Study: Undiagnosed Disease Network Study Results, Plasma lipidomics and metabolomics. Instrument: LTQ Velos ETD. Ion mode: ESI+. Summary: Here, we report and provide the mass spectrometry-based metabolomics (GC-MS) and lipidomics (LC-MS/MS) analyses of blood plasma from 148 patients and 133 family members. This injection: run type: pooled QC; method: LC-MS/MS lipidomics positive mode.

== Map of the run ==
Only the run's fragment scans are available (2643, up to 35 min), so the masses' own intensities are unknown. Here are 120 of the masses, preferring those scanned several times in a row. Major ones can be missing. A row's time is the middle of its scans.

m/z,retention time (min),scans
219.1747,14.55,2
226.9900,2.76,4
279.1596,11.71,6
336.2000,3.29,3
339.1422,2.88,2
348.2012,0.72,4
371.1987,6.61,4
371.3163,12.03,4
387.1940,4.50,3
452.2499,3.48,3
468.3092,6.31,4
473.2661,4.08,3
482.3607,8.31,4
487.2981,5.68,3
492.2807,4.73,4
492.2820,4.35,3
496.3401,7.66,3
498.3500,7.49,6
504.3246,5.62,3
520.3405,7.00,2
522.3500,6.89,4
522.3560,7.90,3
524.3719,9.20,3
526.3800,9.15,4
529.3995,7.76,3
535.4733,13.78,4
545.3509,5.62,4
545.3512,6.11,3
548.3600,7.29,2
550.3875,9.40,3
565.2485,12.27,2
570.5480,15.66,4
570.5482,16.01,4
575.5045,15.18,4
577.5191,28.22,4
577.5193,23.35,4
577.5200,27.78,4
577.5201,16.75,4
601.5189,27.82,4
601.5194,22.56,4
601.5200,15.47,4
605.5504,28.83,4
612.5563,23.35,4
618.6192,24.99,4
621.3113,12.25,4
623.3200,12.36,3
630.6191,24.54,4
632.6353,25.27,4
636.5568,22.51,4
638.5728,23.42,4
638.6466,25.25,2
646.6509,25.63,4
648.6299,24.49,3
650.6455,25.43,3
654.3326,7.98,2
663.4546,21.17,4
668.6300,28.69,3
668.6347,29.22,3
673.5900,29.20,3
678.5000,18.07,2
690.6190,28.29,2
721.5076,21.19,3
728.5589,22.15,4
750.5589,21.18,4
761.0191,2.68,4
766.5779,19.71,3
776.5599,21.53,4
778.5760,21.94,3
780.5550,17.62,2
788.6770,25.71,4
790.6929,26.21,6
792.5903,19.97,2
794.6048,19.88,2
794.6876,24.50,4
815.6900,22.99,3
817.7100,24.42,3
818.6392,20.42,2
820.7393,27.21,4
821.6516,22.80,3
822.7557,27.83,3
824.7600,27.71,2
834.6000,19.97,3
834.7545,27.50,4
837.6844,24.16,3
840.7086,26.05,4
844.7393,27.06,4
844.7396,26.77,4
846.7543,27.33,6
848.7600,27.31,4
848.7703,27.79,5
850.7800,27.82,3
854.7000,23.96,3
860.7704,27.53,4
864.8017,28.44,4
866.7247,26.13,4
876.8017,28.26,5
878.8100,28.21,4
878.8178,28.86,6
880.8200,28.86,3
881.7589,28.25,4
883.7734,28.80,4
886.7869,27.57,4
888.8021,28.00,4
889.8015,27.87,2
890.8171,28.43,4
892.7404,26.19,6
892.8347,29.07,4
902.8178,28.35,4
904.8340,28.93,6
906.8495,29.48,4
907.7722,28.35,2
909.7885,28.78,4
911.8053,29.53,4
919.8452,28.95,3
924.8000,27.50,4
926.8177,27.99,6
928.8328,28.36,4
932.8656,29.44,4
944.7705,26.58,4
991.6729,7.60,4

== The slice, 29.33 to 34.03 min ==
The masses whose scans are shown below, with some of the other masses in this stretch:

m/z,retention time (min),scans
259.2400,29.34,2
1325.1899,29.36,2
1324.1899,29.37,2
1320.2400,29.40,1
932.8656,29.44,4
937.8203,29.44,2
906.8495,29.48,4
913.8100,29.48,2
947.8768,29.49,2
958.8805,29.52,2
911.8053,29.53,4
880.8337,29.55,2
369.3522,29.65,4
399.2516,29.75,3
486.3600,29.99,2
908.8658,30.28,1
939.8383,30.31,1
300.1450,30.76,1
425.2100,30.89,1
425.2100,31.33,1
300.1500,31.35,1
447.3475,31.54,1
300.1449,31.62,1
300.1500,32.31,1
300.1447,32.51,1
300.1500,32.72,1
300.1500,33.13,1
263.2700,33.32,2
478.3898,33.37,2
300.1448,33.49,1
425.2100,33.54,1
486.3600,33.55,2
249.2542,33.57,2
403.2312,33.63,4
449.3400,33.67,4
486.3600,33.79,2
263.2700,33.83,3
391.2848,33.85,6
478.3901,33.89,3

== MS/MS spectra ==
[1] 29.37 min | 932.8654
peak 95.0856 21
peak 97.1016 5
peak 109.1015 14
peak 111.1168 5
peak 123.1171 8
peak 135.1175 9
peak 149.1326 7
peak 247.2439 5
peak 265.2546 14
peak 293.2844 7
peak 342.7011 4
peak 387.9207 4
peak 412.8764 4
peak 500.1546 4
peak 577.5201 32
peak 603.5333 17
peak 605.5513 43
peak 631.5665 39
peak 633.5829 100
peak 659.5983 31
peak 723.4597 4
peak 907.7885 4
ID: Lipid: TG 56:2 (C59H110O6, [M+NH4]+). Only the total of carbons and double bonds is known.
Fragment ions: 659.5983 = C43H79O4+; 633.5829 = C41H77O4+; 631.5665 = C41H75O4+; 605.5513 = C39H73O4+; 603.5333 = C39H71O4+; 577.5201 = C37H69O4+; 293.2844 = C20H37O+; 265.2546 = C18H33O+; 149.1326 = C11H17+; 135.1175 = C10H15+; 123.1171 = C9H15+; 111.1168 = C8H15+; 109.1015 = C8H13+; 97.1016 = C7H13+; 95.0856 = C7H11+

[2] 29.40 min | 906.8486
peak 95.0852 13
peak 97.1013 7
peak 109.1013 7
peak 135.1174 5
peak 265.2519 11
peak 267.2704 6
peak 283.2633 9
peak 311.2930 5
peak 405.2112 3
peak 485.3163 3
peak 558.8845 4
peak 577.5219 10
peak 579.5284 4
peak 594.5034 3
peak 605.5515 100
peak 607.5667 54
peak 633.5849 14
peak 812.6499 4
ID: Lipid: TG 54:1 (C57H108O6, [M+NH4]+).
Fragment ions: 633.5849 = C41H77O4+; 607.5667 = C39H75O4+; 605.5515 = C39H73O4+; 577.5219 = C37H69O4+; 283.2633 = C18H35O2+; 265.2519 = C18H33O+; 135.1174 = C10H15+; 109.1013 = C8H13+; 97.1013 = C7H13+; 95.0852 = C7H11+

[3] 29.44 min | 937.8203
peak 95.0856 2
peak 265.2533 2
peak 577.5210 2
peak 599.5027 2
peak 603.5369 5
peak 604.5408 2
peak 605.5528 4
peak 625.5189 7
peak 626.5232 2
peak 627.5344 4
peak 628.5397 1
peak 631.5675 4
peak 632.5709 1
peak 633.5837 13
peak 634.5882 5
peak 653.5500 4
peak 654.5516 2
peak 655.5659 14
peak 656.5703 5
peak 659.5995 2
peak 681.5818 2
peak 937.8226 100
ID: Appears at about the same time as scan 1, and the two masses fit one molecule, C59H110O6, as [M+NH4]+ there and [M+Na]+ here. That would make the ion C59H110NaO6+.
Fragment ions: 937.8226 = precursor; 681.5818 = C43H78NaO4+; 653.5500 = C41H74NaO4+; 625.5189 = C39H70NaO4+; 605.5528 = C39H73O4+; 603.5369 = C39H71O4+; 577.5210 = C37H69O4+; 265.2533 = C18H33O+; 95.0856 = C7H11+

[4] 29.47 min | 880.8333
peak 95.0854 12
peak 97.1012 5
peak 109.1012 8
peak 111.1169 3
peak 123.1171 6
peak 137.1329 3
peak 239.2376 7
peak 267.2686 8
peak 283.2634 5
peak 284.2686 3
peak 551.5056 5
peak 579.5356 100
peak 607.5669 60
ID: [M+NH4]+ of TG 52:0, C55H106O6 (rule-based lipid annotation). Only the total of carbons and double bonds is known.
Fragment ions: 607.5669 = C39H75O4+; 579.5356 = C37H71O4+; 551.5056 = C35H67O4+; 283.2634 = C18H35O2+; 267.2686 = C18H35O+; 239.2376 = C16H31O+; 123.1171 = C9H15+; 109.1012 = C8H13+; 97.1012 = C7H13+; 95.0854 = C7H11+

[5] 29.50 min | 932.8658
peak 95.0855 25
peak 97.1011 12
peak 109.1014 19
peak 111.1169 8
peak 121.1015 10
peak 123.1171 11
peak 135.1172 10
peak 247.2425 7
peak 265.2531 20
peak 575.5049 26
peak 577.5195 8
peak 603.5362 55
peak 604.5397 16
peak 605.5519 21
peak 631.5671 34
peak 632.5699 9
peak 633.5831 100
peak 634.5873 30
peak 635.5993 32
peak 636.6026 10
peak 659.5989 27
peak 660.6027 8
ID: triacylglycerol; TG 56:2; C59H110O6; [M+NH4]+.
Fragment ions: 659.5989 = C43H79O4+; 635.5993 = C41H79O4+; 633.5831 = C41H77O4+; 631.5671 = C41H75O4+; 605.5519 = C39H73O4+; 603.5362 = C39H71O4+; 577.5195 = C37H69O4+; 575.5049 = C37H67O4+; 265.2531 = C18H33O+; 247.2425 = C18H31+; 135.1172 = C10H15+; 123.1171 = C9H15+; 121.1015 = C9H13+; 111.1169 = C8H15+; 109.1014 = C8H13+; 97.1011 = C7H13+; 95.0855 = C7H11+

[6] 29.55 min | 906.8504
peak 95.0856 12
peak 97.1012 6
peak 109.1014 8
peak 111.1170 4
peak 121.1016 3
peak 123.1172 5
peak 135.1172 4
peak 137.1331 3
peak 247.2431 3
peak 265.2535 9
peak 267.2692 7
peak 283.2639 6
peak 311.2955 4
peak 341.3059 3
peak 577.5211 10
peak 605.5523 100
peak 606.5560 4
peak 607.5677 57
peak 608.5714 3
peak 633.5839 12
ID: [M+NH4]+ of TG 54:1, C57H108O6 (rule-based lipid annotation).
Fragment ions: 633.5839 = C41H77O4+; 607.5677 = C39H75O4+; 605.5523 = C39H73O4+; 577.5211 = C37H69O4+; 283.2639 = C18H35O2+; 267.2692 = C18H35O+; 265.2535 = C18H33O+; 123.1172 = C9H15+; 111.1170 = C8H15+; 109.1014 = C8H13+; 97.1012 = C7H13+; 95.0856 = C7H11+

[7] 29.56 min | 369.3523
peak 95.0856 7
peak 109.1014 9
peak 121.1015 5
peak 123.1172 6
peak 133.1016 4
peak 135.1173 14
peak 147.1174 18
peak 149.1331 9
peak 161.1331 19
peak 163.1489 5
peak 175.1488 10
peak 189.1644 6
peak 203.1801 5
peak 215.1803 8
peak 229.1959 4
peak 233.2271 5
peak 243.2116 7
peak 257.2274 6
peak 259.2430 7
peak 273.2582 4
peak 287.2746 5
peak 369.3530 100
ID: Ion formula C27H45+; adduct and structure open. (p = 1.00). Likely class: Steroids and steroid derivatives.
Fragment ions: 369.3530 = precursor; 287.2746 = C21H35+; 273.2582 = C20H33+; 259.2430 = C19H31+; 257.2274 = C19H29+; 243.2116 = C18H27+; 233.2271 = C17H29+; 229.1959 = C17H25+; 215.1803 = C16H23+; 203.1801 = C15H23+; 189.1644 = C14H21+; 175.1488 = C13H19+; 163.1489 = C12H19+; 161.1331 = C12H17+; 149.1331 = C11H17+; 147.1174 = C11H15+; 135.1173 = C10H15+; 133.1016 = C10H13+; 123.1172 = C9H15+; 121.1015 = C9H13+; 109.1014 = C8H13+; 95.0856 = C7H11+

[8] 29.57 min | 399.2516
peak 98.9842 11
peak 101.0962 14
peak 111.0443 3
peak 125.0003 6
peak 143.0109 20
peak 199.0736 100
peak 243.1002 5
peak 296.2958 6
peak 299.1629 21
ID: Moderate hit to Tri(butoxyethyl)phosphate, O(CCOCCCC)P(=O)(OCCOCCCC)OCCOCCCC; C18H39O7P as [M+H]+. The formula is firmer than the structure. Compound class: Organic acids and derivatives / Organic phosphoric acids and derivatives.
Fragment ions: 299.1629 = C12H28O6P+; 243.1002 = C8H20O6P+; 199.0736 = C6H16O5P+; 143.0109 = C2H8O5P+; 125.0003 = C2H6O4P+; 101.0962 = C6H13O+; 98.9842 = H4O4P+

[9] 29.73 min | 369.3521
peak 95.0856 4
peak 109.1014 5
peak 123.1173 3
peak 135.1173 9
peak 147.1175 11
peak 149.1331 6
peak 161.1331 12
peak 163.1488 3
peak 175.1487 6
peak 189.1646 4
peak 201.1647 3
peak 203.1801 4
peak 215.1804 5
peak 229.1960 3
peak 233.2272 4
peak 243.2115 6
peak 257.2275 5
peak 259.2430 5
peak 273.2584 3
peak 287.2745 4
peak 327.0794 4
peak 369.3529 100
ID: Ion formula C27H45+; adduct and structure open. (p = 1.00). Likely class: Steroids and steroid derivatives.
Fragment ions: 369.3529 = precursor; 287.2745 = C21H35+; 273.2584 = C20H33+; 259.2430 = C19H31+; 257.2275 = C19H29+; 243.2115 = C18H27+; 233.2272 = C17H29+; 229.1960 = C17H25+; 215.1804 = C16H23+; 203.1801 = C15H23+; 201.1647 = C15H21+; 189.1646 = C14H21+; 175.1487 = C13H19+; 163.1488 = C12H19+; 161.1331 = C12H17+; 149.1331 = C11H17+; 147.1175 = C11H15+; 135.1173 = C10H15+; 123.1173 = C9H15+; 109.1014 = C8H13+; 95.0856 = C7H11+

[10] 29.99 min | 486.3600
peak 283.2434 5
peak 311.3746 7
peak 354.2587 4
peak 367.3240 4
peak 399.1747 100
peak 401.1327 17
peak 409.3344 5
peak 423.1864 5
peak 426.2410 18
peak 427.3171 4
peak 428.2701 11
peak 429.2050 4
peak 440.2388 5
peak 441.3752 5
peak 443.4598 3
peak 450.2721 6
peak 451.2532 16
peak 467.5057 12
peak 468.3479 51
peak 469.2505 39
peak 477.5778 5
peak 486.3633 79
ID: Best ion formula, uncertain: C30H48NO4+. A better scan would help confirm this.

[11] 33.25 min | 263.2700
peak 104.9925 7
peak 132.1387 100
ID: Best ion formula, uncertain: C14H35N2O2+. (p = 0.74).
Fragment ions: 132.1387 = C7H18NO+

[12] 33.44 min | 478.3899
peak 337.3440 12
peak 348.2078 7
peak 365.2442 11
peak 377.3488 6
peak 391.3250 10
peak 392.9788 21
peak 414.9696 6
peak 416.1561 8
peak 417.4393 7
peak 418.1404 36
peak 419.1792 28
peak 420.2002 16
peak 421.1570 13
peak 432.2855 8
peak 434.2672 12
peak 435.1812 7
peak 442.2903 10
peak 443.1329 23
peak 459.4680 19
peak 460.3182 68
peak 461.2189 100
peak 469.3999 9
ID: Best ion formula, uncertain: C29H52NO4+. Much of the strong signal is not assigned to this ion.

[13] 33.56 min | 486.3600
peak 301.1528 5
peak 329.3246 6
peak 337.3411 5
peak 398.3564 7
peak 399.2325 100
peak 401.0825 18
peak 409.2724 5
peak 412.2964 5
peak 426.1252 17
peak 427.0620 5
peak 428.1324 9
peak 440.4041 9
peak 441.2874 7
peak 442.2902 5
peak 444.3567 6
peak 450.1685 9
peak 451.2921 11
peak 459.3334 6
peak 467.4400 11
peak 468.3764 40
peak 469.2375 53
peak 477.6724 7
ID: Best ion formula, uncertain: C30H48NO4+. A better scan would help confirm this.

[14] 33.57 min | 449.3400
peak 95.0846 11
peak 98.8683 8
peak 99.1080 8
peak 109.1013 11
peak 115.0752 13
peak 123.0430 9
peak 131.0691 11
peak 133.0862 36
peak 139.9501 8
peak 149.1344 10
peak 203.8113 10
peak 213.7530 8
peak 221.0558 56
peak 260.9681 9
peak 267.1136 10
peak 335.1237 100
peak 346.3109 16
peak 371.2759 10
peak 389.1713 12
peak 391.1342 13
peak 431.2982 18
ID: Best ion formula, uncertain: C26H45N2O4+. A better scan would help confirm this.

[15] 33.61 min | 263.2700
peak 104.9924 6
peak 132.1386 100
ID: Best ion formula, uncertain: C14H35N2O2+. (p = 0.74).
Fragment ions: 132.1386 = C7H18NO+

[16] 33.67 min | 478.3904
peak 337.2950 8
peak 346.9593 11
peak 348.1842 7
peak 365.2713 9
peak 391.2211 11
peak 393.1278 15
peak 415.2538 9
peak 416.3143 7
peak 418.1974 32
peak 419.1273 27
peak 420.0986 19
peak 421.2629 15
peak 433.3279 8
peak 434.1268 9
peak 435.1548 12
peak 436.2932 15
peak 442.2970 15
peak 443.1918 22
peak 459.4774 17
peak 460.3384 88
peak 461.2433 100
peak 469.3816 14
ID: Best ion formula, uncertain: C29H52NO4+. A better scan would help confirm this. Much of the strong signal is not assigned to this ion.

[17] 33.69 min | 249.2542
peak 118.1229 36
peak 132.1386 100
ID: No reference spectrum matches. Formula: undetermined. By mass alone: 132.1386 C7H18NO+, 118.1229 C6H16NO+.

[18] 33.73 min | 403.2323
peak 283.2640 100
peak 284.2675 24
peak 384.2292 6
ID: Best ion formula, uncertain: C20H35O8+. (p = 0.55)

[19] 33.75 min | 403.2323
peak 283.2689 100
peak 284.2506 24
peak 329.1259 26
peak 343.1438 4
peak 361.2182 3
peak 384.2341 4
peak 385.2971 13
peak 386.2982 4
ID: Best ion formula, uncertain: C20H35O8+. A better scan would help confirm this. Much of the strong signal is not assigned to this ion.

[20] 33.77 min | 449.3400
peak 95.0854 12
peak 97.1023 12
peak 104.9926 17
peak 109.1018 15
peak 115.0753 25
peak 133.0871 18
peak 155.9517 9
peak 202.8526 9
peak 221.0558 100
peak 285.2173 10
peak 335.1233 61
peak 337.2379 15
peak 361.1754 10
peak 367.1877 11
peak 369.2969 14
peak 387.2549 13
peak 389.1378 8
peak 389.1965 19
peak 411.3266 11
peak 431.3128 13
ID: Best ion formula, uncertain: C26H45N2O4+. A better scan would help confirm this.

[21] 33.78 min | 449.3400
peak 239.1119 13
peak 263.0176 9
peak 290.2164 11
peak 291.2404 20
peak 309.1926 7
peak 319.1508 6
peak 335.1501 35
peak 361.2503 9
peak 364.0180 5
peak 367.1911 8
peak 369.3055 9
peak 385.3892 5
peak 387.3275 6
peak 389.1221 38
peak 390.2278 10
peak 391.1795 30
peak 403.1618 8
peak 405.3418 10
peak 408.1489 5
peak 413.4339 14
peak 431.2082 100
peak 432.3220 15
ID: Best ion formula, uncertain: C26H45N2O4+. A better scan would help confirm this. Much of the strong signal is not assigned to this ion.

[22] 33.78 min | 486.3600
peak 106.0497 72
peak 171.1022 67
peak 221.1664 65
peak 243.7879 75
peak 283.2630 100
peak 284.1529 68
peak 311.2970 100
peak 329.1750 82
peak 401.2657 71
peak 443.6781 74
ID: Best ion formula, uncertain: C30H48NO4+. A better scan would help confirm this.

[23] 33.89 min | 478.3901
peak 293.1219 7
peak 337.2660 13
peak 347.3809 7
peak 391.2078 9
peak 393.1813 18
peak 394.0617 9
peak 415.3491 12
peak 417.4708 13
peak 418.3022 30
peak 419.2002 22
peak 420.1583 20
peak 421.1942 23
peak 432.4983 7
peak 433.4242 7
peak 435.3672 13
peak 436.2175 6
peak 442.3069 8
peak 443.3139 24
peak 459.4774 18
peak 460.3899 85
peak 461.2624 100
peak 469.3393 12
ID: Best ion formula, uncertain: C29H52NO4+. A better scan would help confirm this. Much of the strong signal is not assigned to this ion.

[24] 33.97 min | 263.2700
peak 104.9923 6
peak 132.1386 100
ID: Best ion formula, uncertain: C14H35N2O2+. (p = 0.74).
Fragment ions: 132.1386 = C7H18NO+

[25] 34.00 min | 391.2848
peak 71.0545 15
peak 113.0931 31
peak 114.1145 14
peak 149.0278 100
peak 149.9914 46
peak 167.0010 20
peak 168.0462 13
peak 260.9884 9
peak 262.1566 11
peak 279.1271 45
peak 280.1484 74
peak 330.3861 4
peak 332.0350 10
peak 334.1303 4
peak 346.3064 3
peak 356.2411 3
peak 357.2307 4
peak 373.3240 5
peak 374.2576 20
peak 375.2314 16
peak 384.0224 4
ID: Best ion formula, uncertain: C24H39O4+. Much of the strong signal is not assigned to this ion.

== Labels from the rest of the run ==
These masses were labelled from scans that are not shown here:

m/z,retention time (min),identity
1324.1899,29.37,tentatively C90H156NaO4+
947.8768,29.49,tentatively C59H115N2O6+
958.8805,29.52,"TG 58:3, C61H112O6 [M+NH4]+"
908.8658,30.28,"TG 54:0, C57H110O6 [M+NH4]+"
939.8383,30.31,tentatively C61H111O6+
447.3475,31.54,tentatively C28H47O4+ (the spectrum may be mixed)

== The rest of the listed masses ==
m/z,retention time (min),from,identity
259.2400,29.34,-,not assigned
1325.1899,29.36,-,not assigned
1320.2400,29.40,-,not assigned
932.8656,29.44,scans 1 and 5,"TG 56:2, C59H110O6 [M+NH4]+"
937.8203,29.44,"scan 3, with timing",probably [M+Na]+ of the molecule that gives 932.8656 (TG 56:2)
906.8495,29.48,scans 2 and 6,"TG 54:1, C57H108O6 [M+NH4]+"
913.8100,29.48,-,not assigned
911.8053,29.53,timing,probably [M+Na]+ of the molecule that gives 906.8495 (TG 54:1)
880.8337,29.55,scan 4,"TG 52:0, C55H106O6 [M+NH4]+"
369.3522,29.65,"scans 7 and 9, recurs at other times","C27H45+ (perhaps background, or a peak's tail)"
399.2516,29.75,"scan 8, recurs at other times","tentatively Tri(butoxyethyl)phosphate or an isomer, C18H39O7P [M+H]+, usually a lab contaminant (perhaps background, or a peak's tail)"
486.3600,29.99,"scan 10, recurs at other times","tentatively C30H48NO4+ (perhaps background, or a peak's tail)"
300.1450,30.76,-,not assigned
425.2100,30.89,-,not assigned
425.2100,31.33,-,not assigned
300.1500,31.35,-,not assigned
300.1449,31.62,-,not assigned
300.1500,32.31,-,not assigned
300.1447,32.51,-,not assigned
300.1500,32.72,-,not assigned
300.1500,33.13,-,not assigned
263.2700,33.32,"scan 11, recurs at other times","tentatively C14H35N2O2+ (perhaps background, or a peak's tail)"
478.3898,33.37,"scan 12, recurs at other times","tentatively C29H52NO4+ (the spectrum may be mixed) (perhaps background, or a peak's tail)"
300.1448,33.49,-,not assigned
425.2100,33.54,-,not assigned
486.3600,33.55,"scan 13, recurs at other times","tentatively C30H48NO4+ (perhaps background, or a peak's tail)"
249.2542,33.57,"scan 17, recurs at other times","not assigned (perhaps background, or a peak's tail)"
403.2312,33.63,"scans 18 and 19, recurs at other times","tentatively C20H35O8+ (perhaps background, or a peak's tail)"
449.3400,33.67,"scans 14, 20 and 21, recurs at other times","tentatively C26H45N2O4+ (perhaps background, or a peak's tail)"
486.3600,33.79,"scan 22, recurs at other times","tentatively C30H48NO4+ (perhaps background, or a peak's tail)"
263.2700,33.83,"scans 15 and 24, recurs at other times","tentatively C14H35N2O2+ (perhaps background, or a peak's tail)"
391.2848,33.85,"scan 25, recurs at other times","tentatively C24H39O4+ (the spectrum may be mixed) (perhaps background, or a peak's tail)"
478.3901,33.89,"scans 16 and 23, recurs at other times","tentatively C29H52NO4+ (the spectrum may be mixed) (perhaps background, or a peak's tail)"

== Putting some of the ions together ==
- At 29.44 min, 2 masses probably come from one molecule, TG 56:2 (C59H110O6): 932.8656 [M+NH4]+ and 937.8203 [M+Na]+.
- At 29.48 min, 2 masses probably come from one molecule, TG 54:1 (C57H108O6): 906.8495 [M+NH4]+ and 911.8053 [M+Na]+.